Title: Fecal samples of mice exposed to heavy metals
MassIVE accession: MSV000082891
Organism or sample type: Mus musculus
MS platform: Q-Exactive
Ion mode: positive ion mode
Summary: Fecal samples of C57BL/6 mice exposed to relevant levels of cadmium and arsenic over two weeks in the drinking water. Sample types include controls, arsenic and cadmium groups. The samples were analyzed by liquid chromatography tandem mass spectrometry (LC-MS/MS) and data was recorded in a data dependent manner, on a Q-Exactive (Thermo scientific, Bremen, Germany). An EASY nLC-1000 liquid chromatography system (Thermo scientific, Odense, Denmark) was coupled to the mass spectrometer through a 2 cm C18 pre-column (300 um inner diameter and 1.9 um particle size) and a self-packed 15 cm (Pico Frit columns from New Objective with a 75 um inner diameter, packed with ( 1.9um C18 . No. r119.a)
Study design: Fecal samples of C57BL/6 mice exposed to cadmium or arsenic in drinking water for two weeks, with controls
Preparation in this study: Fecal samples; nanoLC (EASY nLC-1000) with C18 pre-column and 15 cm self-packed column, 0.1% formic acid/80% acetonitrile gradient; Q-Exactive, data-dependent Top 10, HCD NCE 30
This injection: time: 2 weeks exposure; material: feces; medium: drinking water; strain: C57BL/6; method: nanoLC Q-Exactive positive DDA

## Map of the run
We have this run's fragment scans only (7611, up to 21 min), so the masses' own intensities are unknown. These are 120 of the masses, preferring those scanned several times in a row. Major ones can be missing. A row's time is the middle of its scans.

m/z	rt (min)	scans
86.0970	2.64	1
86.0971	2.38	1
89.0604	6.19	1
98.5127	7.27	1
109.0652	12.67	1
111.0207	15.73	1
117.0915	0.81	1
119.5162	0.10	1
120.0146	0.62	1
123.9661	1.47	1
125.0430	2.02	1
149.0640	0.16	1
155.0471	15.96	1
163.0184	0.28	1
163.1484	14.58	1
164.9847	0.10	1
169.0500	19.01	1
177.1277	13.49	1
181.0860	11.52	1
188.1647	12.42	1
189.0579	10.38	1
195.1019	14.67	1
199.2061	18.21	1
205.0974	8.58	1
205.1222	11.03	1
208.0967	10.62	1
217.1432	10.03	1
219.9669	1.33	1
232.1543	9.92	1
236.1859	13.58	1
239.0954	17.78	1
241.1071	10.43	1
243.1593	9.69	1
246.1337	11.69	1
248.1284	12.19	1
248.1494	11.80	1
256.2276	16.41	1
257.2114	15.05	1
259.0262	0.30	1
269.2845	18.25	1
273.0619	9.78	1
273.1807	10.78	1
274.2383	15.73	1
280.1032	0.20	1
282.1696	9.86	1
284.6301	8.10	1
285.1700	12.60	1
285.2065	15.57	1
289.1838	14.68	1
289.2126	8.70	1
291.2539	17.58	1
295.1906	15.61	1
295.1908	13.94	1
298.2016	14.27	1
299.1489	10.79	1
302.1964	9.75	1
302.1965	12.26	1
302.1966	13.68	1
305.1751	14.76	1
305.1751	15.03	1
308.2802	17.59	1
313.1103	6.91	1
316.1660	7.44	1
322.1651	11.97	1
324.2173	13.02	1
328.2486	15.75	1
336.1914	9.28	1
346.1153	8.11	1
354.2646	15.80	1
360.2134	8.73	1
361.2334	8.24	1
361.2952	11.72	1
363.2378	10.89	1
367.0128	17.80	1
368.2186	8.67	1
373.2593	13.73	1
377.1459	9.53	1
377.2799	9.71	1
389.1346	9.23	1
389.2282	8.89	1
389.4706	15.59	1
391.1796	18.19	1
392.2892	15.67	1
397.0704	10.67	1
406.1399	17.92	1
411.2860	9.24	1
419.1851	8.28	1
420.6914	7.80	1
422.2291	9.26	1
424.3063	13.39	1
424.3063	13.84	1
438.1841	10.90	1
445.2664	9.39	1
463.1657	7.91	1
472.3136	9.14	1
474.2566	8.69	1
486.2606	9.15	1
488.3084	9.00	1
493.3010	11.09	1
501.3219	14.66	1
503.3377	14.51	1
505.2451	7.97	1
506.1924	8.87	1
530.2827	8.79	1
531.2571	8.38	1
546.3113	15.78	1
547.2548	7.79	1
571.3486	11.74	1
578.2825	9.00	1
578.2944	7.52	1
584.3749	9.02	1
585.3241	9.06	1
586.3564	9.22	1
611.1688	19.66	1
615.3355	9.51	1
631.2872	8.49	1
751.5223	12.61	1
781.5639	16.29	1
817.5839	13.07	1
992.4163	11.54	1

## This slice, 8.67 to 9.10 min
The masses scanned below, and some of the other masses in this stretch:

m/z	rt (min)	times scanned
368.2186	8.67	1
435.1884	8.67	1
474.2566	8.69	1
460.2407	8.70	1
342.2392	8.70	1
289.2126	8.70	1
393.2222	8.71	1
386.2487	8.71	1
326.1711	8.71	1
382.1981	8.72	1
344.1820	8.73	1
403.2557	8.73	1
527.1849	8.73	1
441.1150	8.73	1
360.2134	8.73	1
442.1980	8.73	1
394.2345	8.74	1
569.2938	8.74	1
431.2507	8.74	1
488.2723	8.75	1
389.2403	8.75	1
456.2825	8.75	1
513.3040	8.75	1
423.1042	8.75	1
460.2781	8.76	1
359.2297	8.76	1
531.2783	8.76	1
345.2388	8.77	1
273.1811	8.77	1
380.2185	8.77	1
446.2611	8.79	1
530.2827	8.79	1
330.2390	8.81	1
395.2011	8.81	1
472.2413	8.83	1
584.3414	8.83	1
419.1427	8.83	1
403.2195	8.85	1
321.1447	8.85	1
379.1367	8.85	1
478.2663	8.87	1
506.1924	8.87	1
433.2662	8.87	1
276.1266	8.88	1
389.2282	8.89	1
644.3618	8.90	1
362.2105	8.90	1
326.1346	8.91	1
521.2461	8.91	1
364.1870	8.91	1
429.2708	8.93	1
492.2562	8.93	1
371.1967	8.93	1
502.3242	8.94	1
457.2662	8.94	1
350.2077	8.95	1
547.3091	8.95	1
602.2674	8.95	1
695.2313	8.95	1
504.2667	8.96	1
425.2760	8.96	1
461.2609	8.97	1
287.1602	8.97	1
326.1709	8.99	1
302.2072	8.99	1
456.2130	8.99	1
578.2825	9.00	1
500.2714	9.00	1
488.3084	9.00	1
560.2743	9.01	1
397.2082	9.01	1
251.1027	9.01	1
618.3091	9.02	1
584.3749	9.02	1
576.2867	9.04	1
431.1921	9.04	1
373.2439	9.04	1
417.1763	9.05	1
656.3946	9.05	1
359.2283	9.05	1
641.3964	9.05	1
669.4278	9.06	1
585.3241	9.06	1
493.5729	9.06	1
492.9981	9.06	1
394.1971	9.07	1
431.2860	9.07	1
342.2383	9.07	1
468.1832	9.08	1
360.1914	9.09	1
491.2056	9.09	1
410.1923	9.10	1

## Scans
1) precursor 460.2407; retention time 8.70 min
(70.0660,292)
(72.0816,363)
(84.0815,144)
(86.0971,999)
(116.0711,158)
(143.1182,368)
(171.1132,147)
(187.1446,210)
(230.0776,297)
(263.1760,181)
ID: Likely formula C19H33N5O8 ([M+H]+, ion C19H34N5O8+). Confidence 0.96. Likely class: Polypeptides.
Peak assignments: m/z 263.1760 C15H23N2O2+; m/z 230.0776 C8H12N3O5+; m/z 187.1446 C9H19N2O2+; m/z 171.1132 C8H15N2O2+; m/z 143.1182 C7H15N2O+; m/z 116.0711 C5H10NO2+; m/z 86.0971 C5H12N+; m/z 84.0815 C5H10N+; m/z 72.0816 C4H10N+; m/z 70.0660 C4H8N+

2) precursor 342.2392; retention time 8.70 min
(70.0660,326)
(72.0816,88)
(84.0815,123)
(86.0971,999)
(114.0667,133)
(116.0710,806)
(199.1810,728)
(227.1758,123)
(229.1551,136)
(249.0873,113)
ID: [M+H]+ of C17H31N3O4; a weak lead is Ile-Ile-Pro, CCC(C)C(N)C(=O)NC(C(=O)N1CCCC1C(=O)O)C(C)CC or something close to it. Confidence 0.52.
Candidates for C17H31N3O4 [M+H]+, with the chance of each: 0.22 Ile-Ile-Pro, CCC(C)C(N)C(=O)NC(C(=O)N1CCCC1C(=O)O)C(C)CC; 0.08 Ile-Leu-Pro, CCC(C)C(N)C(=O)NC(CC(C)C)C(=O)N1CCCC1C(=O)O; 0.05 Leu-Ile-Pro, CCC(C)C(NC(=O)C(N)CC(C)C)C(=O)N1CCCC1C(=O)O; 0.05 Leu-Leu-Pro, CC(C)CC(N)C(=O)NC(CC(C)C)C(=O)N1CCCC1C(=O)O; 0.60 none of these
Peak assignments: m/z 229.1551 C11H21N2O3+; m/z 227.1758 C12H23N2O2+; m/z 199.1810 C11H23N2O+; m/z 116.0710 C5H10NO2+; m/z 114.0667 C4H8N3O+; m/z 86.0971 C5H12N+; m/z 84.0815 C5H10N+; m/z 72.0816 C4H10N+; m/z 70.0660 C4H8N+

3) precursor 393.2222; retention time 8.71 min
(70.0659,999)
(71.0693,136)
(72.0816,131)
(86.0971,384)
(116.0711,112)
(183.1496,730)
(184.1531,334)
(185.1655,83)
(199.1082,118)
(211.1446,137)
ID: By mass alone: 116.0711 C5H10NO2+, 86.0971 C5H12N+, 72.0816 C4H10N+, 70.0659 C4H8N+. Possible markers: 86.0971 (leucine or isoleucine immonium), 70.0659 (proline immonium). Tentative formulas, best first: C21H33N2O3S+ 0.09. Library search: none.

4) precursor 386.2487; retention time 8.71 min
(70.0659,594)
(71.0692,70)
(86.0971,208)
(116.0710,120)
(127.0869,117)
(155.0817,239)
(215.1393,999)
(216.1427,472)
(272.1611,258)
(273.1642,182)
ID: Likely formula C18H32N4O5 ([M+H]+, ion C18H33N4O5+). Confidence 0.93. Likely class: Polypeptides. What was isolated is the M+1 isotope of that ion.

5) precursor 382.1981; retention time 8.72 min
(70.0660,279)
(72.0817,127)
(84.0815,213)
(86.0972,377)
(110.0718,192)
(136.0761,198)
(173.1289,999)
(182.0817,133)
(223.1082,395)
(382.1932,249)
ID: Likely formula C18H27N3O6 ([M+H]+, ion C18H28N3O6+). Confidence 0.96. Likely class: Polypeptides.
Peak assignments: m/z 223.1082 C11H15N2O3+; m/z 182.0817 C9H12NO3+; m/z 173.1289 C8H17N2O2+; m/z 136.0761 C8H10NO+; m/z 110.0718 C5H8N3+; m/z 86.0972 C5H12N+; m/z 84.0815 C5H10N+; m/z 72.0817 C4H10N+; m/z 70.0660 C4H8N+

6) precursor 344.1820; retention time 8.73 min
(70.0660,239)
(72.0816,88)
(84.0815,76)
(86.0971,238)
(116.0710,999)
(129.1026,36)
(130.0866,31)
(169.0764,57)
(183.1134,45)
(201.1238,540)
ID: [M+H]+ of C15H25N3O6; a weak lead is Asp-Ile-Pro, CCC(C)C(NC(=O)C(N)CC(=O)O)C(=O)N1CCCC1C(=O)O or something close to it. Confidence 0.57. Likely class: Carboxylic acids and derivatives.
Peak assignments: m/z 201.1238 C9H17N2O3+; m/z 183.1134 C9H15N2O2+; m/z 169.0764 C11H9N2+; m/z 116.0710 C5H10NO2+; m/z 86.0971 C5H12N+; m/z 84.0815 C5H10N+; m/z 72.0816 C4H10N+; m/z 70.0660 C4H8N+

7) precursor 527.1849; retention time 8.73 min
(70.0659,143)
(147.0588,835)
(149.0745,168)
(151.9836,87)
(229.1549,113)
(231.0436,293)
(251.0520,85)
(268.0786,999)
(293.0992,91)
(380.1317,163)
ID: Likely formula C19H34N4O9S2 ([M+H]+, ion C19H35N4O9S2+). Confidence 0.78.
Candidates for C19H34N4O9S2 [M+H]+, with the chance of each: 0.13 CC(C)(CO)C(O)C(=O)NCCC(=O)NCCSSCC(NC(=O)CCC(N)C(=O)O)C(=O)O (in silico); 0.87 none of these
Peak assignments: m/z 380.1317 C14H26N3O5S2+; m/z 229.1549 C11H21N2O3+; m/z 149.0745 C5H13N2OS+; m/z 147.0588 C5H11N2OS+; m/z 70.0659 C4H8N+

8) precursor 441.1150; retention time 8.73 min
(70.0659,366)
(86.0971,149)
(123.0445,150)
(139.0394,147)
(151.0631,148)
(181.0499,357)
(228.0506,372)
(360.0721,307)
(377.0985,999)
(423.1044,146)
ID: Mass differences fit H2O to 423.1044. Tentative formulas, best first: C18H21N2O11+ 0.82. Top candidate: [M+H]+ of C18H20N2O11. If C18H21N2O11+: fragments: 423.1044 C18H19N2O10+, 377.0985 C17H17N2O8+, 360.0721 C17H14NO8+, 228.0506 C9H10NO6+, 181.0499 C9H9O4+, 139.0394 C7H7O3+, 123.0445 C7H7O2+, 86.0971 C5H12N+, 70.0659 C4H8N+. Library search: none.

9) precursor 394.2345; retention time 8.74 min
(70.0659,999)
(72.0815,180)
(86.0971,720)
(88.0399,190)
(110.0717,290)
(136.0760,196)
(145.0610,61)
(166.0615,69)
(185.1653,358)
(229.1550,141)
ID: [M+H]+ of C20H31N3O5; a weak lead is Val-Ile-Tyr, CCC(C)C(NC(=O)C(N)C(C)C)C(=O)NC(Cc1ccc(O)cc1)C(=O)O or something close to it. Confidence 0.50.
Peak assignments: m/z 229.1550 C11H21N2O3+; m/z 185.1653 C10H21N2O+; m/z 166.0615 C7H8N3O2+; m/z 145.0610 C5H9N2O3+; m/z 136.0760 C8H10NO+; m/z 110.0717 C5H8N3+; m/z 88.0399 C3H6NO2+; m/z 86.0971 C5H12N+; m/z 72.0815 C4H10N+; m/z 70.0659 C4H8N+

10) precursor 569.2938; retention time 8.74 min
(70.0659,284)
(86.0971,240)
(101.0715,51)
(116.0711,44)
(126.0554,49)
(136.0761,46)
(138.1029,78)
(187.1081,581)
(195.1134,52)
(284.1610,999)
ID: The ion is C25H41N6O9+. Confidence 0.97. Likely class: Polypeptides.
Peak assignments: m/z 284.1610 C13H22N3O4+; m/z 195.1134 C10H15N2O2+; m/z 187.1081 C8H15N2O3+; m/z 138.1029 C7H12N3+; m/z 136.0761 C8H10NO+; m/z 126.0554 C6H8NO2+; m/z 116.0711 C5H10NO2+; m/z 101.0715 C4H9N2O+; m/z 86.0971 C5H12N+; m/z 70.0659 C4H8N+

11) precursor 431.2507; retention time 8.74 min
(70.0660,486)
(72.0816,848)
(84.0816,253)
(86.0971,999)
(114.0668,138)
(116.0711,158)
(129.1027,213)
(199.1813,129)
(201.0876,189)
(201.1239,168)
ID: [M+H]+ of C19H34N4O7; a weak lead is CCC(C)C(N)C(=O)NC(C)C(=O)NC(C(=O)NC(CCC(=O)O)C(=O)O)C(C)C or something close to it. Confidence 0.51.
Peak assignments: m/z 201.1239 C9H17N2O3+; m/z 201.0876 C8H13N2O4+; m/z 199.1813 C11H23N2O+; m/z 129.1027 C6H13N2O+; m/z 116.0711 C5H10NO2+; m/z 114.0668 C4H8N3O+; m/z 86.0971 C5H12N+; m/z 84.0816 C5H10N+; m/z 72.0816 C4H10N+; m/z 70.0660 C4H8N+

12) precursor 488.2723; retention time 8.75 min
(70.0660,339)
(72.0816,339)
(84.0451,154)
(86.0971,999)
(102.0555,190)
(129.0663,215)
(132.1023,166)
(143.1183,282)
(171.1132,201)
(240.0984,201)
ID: Likely formula C21H37N5O8 ([M+H]+, ion C21H38N5O8+). Confidence 0.92.
Peak assignments: m/z 240.0984 C10H14N3O4+; m/z 171.1132 C8H15N2O2+; m/z 143.1183 C7H15N2O+; m/z 132.1023 C6H14NO2+; m/z 129.0663 C5H9N2O2+; m/z 102.0555 C4H8NO2+; m/z 86.0971 C5H12N+; m/z 84.0451 C4H6NO+; m/z 72.0816 C4H10N+; m/z 70.0660 C4H8N+

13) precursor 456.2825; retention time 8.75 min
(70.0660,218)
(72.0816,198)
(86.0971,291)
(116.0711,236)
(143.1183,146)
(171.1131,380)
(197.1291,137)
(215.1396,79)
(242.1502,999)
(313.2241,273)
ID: Likely formula C21H37N5O6 ([M+H]+, ion C21H38N5O6+). A better scan would help confirm this. Confidence 0.90.
Peak assignments: m/z 313.2241 C15H29N4O3+; m/z 242.1502 C11H20N3O3+; m/z 215.1396 C10H19N2O3+; m/z 197.1291 C10H17N2O2+; m/z 171.1131 C8H15N2O2+; m/z 143.1183 C7H15N2O+; m/z 116.0711 C5H10NO2+; m/z 86.0971 C5H12N+; m/z 72.0816 C4H10N+; m/z 70.0660 C4H8N+

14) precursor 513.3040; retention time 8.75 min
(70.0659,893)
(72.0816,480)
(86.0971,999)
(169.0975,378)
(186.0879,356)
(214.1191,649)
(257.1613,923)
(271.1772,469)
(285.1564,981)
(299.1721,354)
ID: Likely formula C23H40N6O7 ([M+H]+, ion C23H41N6O7+). Confidence 0.98. Likely class: Polypeptides.
Peak assignments: m/z 299.1721 C13H23N4O4+; m/z 285.1564 C12H21N4O4+; m/z 271.1772 C12H23N4O3+; m/z 257.1613 C11H21N4O3+; m/z 214.1191 C9H16N3O3+; m/z 186.0879 C7H12N3O3+; m/z 169.0975 C8H13N2O2+; m/z 86.0971 C5H12N+; m/z 72.0816 C4H10N+; m/z 70.0659 C4H8N+

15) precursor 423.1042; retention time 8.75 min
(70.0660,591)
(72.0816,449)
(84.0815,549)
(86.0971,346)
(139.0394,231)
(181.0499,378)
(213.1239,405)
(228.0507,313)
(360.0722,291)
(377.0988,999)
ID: Mass differences fit CH2O2 to 377.0988. Tentative formulas, best first: C18H19N2O10+ 0.81; C19H23N2O5S2+ 0.10. Top candidate: [M+H]+ of C18H18N2O10. If C18H19N2O10+: fragments: 377.0988 C17H17N2O8+, 360.0722 C17H14NO8+, 228.0507 C9H10NO6+, 181.0499 C9H9O4+, 139.0394 C7H7O3+, 86.0971 C5H12N+, 84.0815 C5H10N+, 72.0816 C4H10N+, 70.0660 C4H8N+. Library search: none.

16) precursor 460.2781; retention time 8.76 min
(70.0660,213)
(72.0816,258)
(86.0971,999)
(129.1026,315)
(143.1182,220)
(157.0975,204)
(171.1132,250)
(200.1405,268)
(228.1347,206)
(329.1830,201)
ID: Likely formula C20H37N5O7 ([M+H]+, ion C20H38N5O7+). A better scan would help confirm this. Confidence 0.90.
Peak assignments: m/z 329.1830 C14H25N4O5+; m/z 228.1347 C10H18N3O3+; m/z 200.1405 C9H18N3O2+; m/z 171.1132 C8H15N2O2+; m/z 157.0975 C7H13N2O2+; m/z 143.1182 C7H15N2O+; m/z 129.1026 C6H13N2O+; m/z 86.0971 C5H12N+; m/z 72.0816 C4H10N+; m/z 70.0660 C4H8N+

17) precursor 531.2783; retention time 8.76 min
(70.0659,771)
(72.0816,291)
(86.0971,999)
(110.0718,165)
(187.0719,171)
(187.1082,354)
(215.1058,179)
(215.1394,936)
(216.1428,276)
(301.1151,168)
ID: Likely formula C22H38N6O9 ([M+H]+, ion C22H39N6O9+). A better scan would help confirm this. Confidence 0.77.
Peak assignments: m/z 301.1151 C11H17N4O6+; m/z 215.1394 C10H19N2O3+; m/z 215.1058 C10H11N6+; m/z 187.1082 C8H15N2O3+; m/z 187.0719 C7H11N2O4+; m/z 110.0718 C5H8N3+; m/z 86.0971 C5H12N+; m/z 72.0816 C4H10N+; m/z 70.0659 C4H8N+

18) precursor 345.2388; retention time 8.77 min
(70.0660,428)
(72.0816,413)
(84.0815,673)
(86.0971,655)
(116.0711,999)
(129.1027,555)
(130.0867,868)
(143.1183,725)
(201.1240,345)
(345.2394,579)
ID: Likely formula C17H32N2O5 ([M+H]+, ion C17H33N2O5+). Confidence 0.79.
Candidates for C17H32N2O5 [M+H]+, with the chance of each: 0.07 NCCCCC(NC(=O)CCCCCCCCCC(=O)O)C(=O)O (in silico); 0.03 NC(CCCCNC(=O)CCCCCCCCCC(=O)O)C(=O)O (in silico); 0.90 none of these
Peak assignments: m/z 345.2394 precursor; m/z 201.1240 C9H17N2O3+; m/z 143.1183 C7H15N2O+; m/z 130.0867 C6H12NO2+; m/z 129.1027 C6H13N2O+; m/z 116.0711 C5H10NO2+; m/z 86.0971 C5H12N+; m/z 84.0815 C5H10N+; m/z 72.0816 C4H10N+; m/z 70.0660 C4H8N+

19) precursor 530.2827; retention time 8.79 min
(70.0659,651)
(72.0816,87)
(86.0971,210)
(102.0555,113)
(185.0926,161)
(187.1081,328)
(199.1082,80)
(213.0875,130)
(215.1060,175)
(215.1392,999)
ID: Likely formula C23H39N5O9 ([M+H]+, ion C23H40N5O9+). Confidence 0.95.
Peak assignments: m/z 215.1392 C10H19N2O3+; m/z 215.1060 C12H13N3O+•; m/z 213.0875 C9H13N2O4+; m/z 199.1082 C9H15N2O3+; m/z 187.1081 C8H15N2O3+; m/z 185.0926 C8H13N2O3+; m/z 102.0555 C4H8NO2+; m/z 86.0971 C5H12N+; m/z 72.0816 C4H10N+; m/z 70.0659 C4H8N+

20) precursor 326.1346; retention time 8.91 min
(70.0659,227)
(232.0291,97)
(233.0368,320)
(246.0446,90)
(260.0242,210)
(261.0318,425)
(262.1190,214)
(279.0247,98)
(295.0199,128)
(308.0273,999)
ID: Ion formula probably C14H20N3O6+. A better scan would help confirm this. Some main peaks are unassigned, so the spectrum may be mixed.

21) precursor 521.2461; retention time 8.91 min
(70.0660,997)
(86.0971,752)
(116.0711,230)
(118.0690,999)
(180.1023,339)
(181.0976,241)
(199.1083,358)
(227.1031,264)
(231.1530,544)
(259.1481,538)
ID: By mass alone: 116.0711 C5H10NO2+, 86.0971 C5H12N+, 70.0660 C4H8N+. Possible markers: 86.0971 (leucine or isoleucine immonium), 70.0660 (proline immonium). No confident formula. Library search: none.

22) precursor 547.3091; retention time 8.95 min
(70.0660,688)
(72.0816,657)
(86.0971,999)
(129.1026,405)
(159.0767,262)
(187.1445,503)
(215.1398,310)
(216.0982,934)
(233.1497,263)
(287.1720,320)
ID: By mass alone: 159.0767 C6H11N2O3+, 86.0971 C5H12N+, 72.0816 C4H10N+, 70.0660 C4H8N+. Possible markers: 86.0971 (leucine or isoleucine immonium), 70.0660 (proline immonium). Tentative formulas, best first: C23H43N6O9+ 0.09. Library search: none.

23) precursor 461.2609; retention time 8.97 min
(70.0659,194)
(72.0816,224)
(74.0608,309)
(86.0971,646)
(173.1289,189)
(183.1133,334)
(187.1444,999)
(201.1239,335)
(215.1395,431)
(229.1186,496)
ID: Likely formula C20H36N4O8 ([M+H]+, ion C20H37N4O8+). Confidence 0.82.
Peak assignments: m/z 229.1186 C10H17N2O4+; m/z 215.1395 C10H19N2O3+; m/z 201.1239 C9H17N2O3+; m/z 187.1444 C9H19N2O2+; m/z 183.1133 C9H15N2O2+; m/z 173.1289 C8H17N2O2+; m/z 86.0971 C5H12N+; m/z 74.0608 C3H8NO+; m/z 72.0816 C4H10N+; m/z 70.0659 C4H8N+

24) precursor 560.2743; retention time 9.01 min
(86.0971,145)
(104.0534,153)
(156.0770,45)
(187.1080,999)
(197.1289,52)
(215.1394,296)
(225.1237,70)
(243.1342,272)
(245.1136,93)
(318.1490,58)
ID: Ion formula probably C27H38N5O8+. Another ion of the same compound would help confirm this. Confidence 0.60.
Peak assignments: m/z 245.1136 C10H17N2O5+; m/z 243.1342 C11H19N2O4+; m/z 225.1237 C11H17N2O3+; m/z 215.1394 C10H19N2O3+; m/z 197.1289 C10H17N2O2+; m/z 187.1080 C8H15N2O3+; m/z 156.0770 C6H10N3O2+; m/z 86.0971 C5H12N+

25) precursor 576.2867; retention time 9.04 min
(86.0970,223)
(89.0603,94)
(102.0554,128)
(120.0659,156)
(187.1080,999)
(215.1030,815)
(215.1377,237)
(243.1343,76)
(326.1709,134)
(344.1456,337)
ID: Likely formula C24H41N5O11 ([M+H]+, ion C24H42N5O11+). Confidence 0.85.
Candidates for C24H41N5O11 [M+H]+, with the chance of each: 0.11 CC(C)CC(NC(=O)C(CCC(=O)O)NC(=O)C(NC(=O)C(N)CC(=O)O)C(C)C)C(=O)NC(C(=O)O)C(C)O (in silico); 0.89 none of these
Peak assignments: m/z 344.1456 C14H22N3O7+; m/z 326.1709 C15H24N3O5+; m/z 243.1343 C11H19N2O4+; m/z 215.1030 C9H15N2O4+; m/z 187.1080 C8H15N2O3+; m/z 120.0659 C4H10NO3+; m/z 102.0554 C4H8NO2+; m/z 89.0603 C4H9O2+; m/z 86.0970 C5H12N+

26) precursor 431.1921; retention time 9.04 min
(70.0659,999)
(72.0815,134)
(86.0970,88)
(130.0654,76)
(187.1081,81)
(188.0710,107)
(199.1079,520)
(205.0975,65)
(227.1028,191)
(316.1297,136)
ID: Level 3: related to the [M+H]+ ion of Neogen, CCC(C)C(N)C(=O)NC(CCC(=O)O)C(=O)NC(Cc1c[nH]c2ccccc12)C(=O)O, with -CH4 (-16.0313 Da). Likely C21H26N4O6, observed as [M+H]+. The formula is firmer than the structure.
Peak assignments: m/z 316.1297 C16H18N3O4+; m/z 227.1028 C10H15N2O4+; m/z 205.0975 C11H13N2O2+; m/z 199.1079 C9H15N2O3+; m/z 188.0710 C11H10NO2+; m/z 130.0654 C9H8N+; m/z 86.0970 C5H12N+; m/z 70.0659 C4H8N+

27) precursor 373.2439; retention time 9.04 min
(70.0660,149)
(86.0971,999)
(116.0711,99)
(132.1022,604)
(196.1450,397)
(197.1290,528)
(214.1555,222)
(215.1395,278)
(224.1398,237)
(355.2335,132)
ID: Likely formula C17H32N4O5 ([M+H]+, ion C17H33N4O5+). Confidence 0.96.
Candidates for C17H32N4O5 [M+H]+, with the chance of each: 0.08 Gln-Ile-Leu, CCC(C)C(NC(=O)C(N)CCC(N)=O)C(=O)NC(CC(C)C)C(=O)O; 0.05 Gln-Leu-Ile, CCC(C)C(NC(=O)C(CC(C)C)NC(=O)C(N)CCC(N)=O)C(=O)O; 0.05 Gln-Leu-Leu, CC(C)CC(NC(=O)C(CC(C)C)NC(=O)C(N)CCC(N)=O)C(=O)O; 0.82 none of these
Peak assignments: m/z 224.1398 C11H18N3O2+; m/z 215.1395 C10H19N2O3+; m/z 214.1555 C10H20N3O2+; m/z 197.1290 C10H17N2O2+; m/z 196.1450 C10H18N3O+; m/z 132.1022 C6H14NO2+; m/z 116.0711 C5H10NO2+; m/z 86.0971 C5H12N+; m/z 70.0660 C4H8N+

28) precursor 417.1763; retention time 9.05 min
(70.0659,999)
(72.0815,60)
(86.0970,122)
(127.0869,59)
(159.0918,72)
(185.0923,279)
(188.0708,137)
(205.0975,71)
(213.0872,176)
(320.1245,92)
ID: [M+H]+ of C20H24N4O6; probably O=C(O)CC(NC(=O)C1CCCN1)C(=O)NC(Cc1c[nH]c2ccccc12)C(=O)O or a near isomer. Confidence 0.72. Likely class: Carboxylic acids and derivatives.
Peak assignments: m/z 320.1245 C15H18N3O5+; m/z 213.0872 C9H13N2O4+; m/z 205.0975 C11H13N2O2+; m/z 188.0708 C11H10NO2+; m/z 185.0923 C8H13N2O3+; m/z 159.0918 C10H11N2+; m/z 127.0869 C6H11N2O+; m/z 86.0970 C5H12N+; m/z 72.0815 C4H10N+; m/z 70.0659 C4H8N+

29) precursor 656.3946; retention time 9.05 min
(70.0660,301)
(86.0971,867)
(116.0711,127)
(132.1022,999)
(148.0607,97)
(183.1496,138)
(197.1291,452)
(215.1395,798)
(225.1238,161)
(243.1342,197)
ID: By mass alone: 116.0711 C5H10NO2+, 86.0971 C5H12N+, 70.0660 C4H8N+. Possible markers: 86.0971 (leucine or isoleucine immonium), 70.0660 (proline immonium). No confident formula. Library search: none.

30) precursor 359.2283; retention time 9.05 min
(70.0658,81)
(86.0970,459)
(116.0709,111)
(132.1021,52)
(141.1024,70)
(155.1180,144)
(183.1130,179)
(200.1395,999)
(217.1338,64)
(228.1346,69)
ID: [M+H]+ of C16H30N4O5; a weak lead is Asn-Leu-Ile, CCC(C)C(NC(=O)C(CC(C)C)NC(=O)C(N)CC(N)=O)C(=O)O or something close to it. Confidence 0.52. Likely class: Polypeptides.
Peak assignments: m/z 228.1346 C10H18N3O3+; m/z 217.1338 C13H17N2O+; m/z 200.1395 C9H18N3O2+; m/z 183.1130 C9H15N2O2+; m/z 155.1180 C8H15N2O+; m/z 141.1024 C7H13N2O+; m/z 132.1021 C6H14NO2+; m/z 116.0709 C5H10NO2+; m/z 86.0970 C5H12N+; m/z 70.0658 C4H8N+

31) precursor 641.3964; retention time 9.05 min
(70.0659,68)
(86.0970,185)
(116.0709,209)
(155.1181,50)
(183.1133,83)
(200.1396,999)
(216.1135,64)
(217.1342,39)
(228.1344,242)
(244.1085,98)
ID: By mass alone: 116.0709 C5H10NO2+, 86.0970 C5H12N+, 70.0659 C4H8N+. Possible markers: 86.0970 (leucine or isoleucine immonium). No confident formula. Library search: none.

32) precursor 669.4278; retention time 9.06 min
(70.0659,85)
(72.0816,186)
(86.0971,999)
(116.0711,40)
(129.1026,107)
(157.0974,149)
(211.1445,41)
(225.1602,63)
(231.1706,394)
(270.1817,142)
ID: By mass alone: 86.0971 C5H12N+, 72.0816 C4H10N+, 70.0659 C4H8N+. Possible markers: 86.0971 (leucine or isoleucine immonium). No confident formula. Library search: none.

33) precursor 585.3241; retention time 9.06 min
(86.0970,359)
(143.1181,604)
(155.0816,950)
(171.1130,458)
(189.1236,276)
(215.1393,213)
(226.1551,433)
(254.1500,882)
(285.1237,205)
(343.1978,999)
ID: Likely formula C26H44N6O9 ([M+H]+, ion C26H45N6O9+). A better scan would help confirm this. Confidence 0.86.
Peak assignments: m/z 285.1237 C16H17N2O3+; m/z 215.1393 C10H19N2O3+; m/z 189.1236 C8H17N2O3+; m/z 171.1130 C8H15N2O2+; m/z 155.0816 C7H11N2O2+; m/z 143.1181 C7H15N2O+; m/z 86.0970 C5H12N+

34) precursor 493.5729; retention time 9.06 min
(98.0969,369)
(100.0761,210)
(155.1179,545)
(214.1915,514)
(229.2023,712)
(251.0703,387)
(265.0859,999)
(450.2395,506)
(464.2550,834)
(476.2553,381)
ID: By mass alone: 100.0761 C5H10NO+, 98.0969 C6H12N+. No confident formula. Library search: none.

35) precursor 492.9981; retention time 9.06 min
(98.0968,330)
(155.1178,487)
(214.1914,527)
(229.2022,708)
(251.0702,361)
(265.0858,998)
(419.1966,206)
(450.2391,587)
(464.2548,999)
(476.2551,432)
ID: By mass alone: 98.0968 C6H12N+. No confident formula. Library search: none.

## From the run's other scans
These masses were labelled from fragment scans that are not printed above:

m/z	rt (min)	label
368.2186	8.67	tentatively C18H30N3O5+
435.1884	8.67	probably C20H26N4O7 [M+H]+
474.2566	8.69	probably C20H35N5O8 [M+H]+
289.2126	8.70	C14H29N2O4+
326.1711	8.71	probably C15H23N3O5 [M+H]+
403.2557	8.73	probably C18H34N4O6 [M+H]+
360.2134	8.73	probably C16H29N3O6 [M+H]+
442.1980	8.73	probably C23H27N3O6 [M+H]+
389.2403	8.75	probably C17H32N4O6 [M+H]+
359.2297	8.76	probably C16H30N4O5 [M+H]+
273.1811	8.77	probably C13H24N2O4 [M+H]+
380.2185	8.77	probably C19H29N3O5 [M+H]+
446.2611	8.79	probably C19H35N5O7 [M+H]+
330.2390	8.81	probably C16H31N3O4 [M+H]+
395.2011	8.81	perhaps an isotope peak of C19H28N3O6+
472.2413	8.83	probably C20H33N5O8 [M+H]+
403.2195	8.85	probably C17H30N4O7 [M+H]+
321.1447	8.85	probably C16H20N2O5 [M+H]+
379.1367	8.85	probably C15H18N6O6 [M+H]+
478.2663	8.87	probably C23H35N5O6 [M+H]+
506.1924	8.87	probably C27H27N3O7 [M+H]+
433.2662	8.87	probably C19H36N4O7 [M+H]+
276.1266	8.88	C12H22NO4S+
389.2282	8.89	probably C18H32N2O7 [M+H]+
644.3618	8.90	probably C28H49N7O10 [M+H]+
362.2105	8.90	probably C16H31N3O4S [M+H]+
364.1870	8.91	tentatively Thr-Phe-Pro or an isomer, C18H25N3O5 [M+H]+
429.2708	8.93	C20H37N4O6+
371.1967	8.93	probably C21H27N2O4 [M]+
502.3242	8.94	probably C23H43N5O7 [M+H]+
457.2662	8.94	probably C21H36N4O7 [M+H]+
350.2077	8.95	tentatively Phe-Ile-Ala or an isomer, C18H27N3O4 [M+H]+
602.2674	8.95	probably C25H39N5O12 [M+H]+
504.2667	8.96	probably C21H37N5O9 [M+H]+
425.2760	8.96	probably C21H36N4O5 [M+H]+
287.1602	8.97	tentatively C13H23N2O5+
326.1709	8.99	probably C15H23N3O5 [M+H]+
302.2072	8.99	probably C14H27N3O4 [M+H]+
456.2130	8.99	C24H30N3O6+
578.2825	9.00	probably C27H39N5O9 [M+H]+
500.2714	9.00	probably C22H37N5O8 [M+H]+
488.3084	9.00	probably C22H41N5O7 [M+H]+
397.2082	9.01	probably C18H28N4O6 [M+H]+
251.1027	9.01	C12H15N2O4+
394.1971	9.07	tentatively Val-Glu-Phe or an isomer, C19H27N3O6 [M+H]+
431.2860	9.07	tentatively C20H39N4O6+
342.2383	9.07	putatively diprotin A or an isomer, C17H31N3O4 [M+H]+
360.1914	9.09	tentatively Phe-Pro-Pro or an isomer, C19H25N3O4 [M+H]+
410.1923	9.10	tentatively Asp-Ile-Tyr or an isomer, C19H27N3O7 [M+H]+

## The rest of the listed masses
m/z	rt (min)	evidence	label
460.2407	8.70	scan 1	probably C19H33N5O8 [M+H]+
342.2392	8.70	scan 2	tentatively Ile-Ile-Pro or an isomer, C17H31N3O4 [M+H]+
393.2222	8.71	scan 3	unknown
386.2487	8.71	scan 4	perhaps an isotope peak of C18H33N4O5+
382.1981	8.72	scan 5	probably C18H27N3O6 [M+H]+
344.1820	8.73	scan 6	tentatively Asp-Ile-Pro or an isomer, C15H25N3O6 [M+H]+
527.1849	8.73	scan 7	probably C19H34N4O9S2 [M+H]+
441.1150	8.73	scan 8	unknown
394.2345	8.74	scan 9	tentatively Val-Ile-Tyr or an isomer, C20H31N3O5 [M+H]+
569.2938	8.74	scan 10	C25H41N6O9+
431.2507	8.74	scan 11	tentatively CCC(C)C(N)C(=O)NC(C)C(=O)NC(C(=O)NC(CCC(=O)O)C(=O)O)C(C)C or an isomer, C19H34N4O7 [M+H]+
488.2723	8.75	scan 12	probably C21H37N5O8 [M+H]+
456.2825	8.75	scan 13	probably C21H37N5O6 [M+H]+
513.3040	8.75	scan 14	probably C23H40N6O7 [M+H]+
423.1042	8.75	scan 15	unknown
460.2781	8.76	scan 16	probably C20H37N5O7 [M+H]+
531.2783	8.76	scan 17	probably C22H38N6O9 [M+H]+
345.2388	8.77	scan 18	probably C17H32N2O5 [M+H]+
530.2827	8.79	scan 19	probably C23H39N5O9 [M+H]+
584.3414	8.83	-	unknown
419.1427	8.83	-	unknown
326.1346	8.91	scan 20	tentatively C14H20N3O6+ (the spectrum may be mixed)
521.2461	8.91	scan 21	unknown
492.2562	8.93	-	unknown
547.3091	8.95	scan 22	unknown
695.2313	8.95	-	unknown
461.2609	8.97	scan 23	probably C20H36N4O8 [M+H]+
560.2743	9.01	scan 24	tentatively C27H38N5O8+
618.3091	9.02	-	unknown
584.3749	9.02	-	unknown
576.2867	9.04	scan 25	probably C24H41N5O11 [M+H]+
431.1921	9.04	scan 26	probably C21H26N4O6 [M+H]+
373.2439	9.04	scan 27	probably C17H32N4O5 [M+H]+
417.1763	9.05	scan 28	likely O=C(O)CC(NC(=O)C1CCCN1)C(=O)NC(Cc1c[nH]c2ccccc12)C(=O)O or an isomer, C20H24N4O6 [M+H]+
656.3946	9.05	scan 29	unknown
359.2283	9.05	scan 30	tentatively Asn-Leu-Ile or an isomer, C16H30N4O5 [M+H]+
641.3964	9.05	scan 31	unknown
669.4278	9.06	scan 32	unknown
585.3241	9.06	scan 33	probably C26H44N6O9 [M+H]+
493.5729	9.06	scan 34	unknown
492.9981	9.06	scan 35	unknown
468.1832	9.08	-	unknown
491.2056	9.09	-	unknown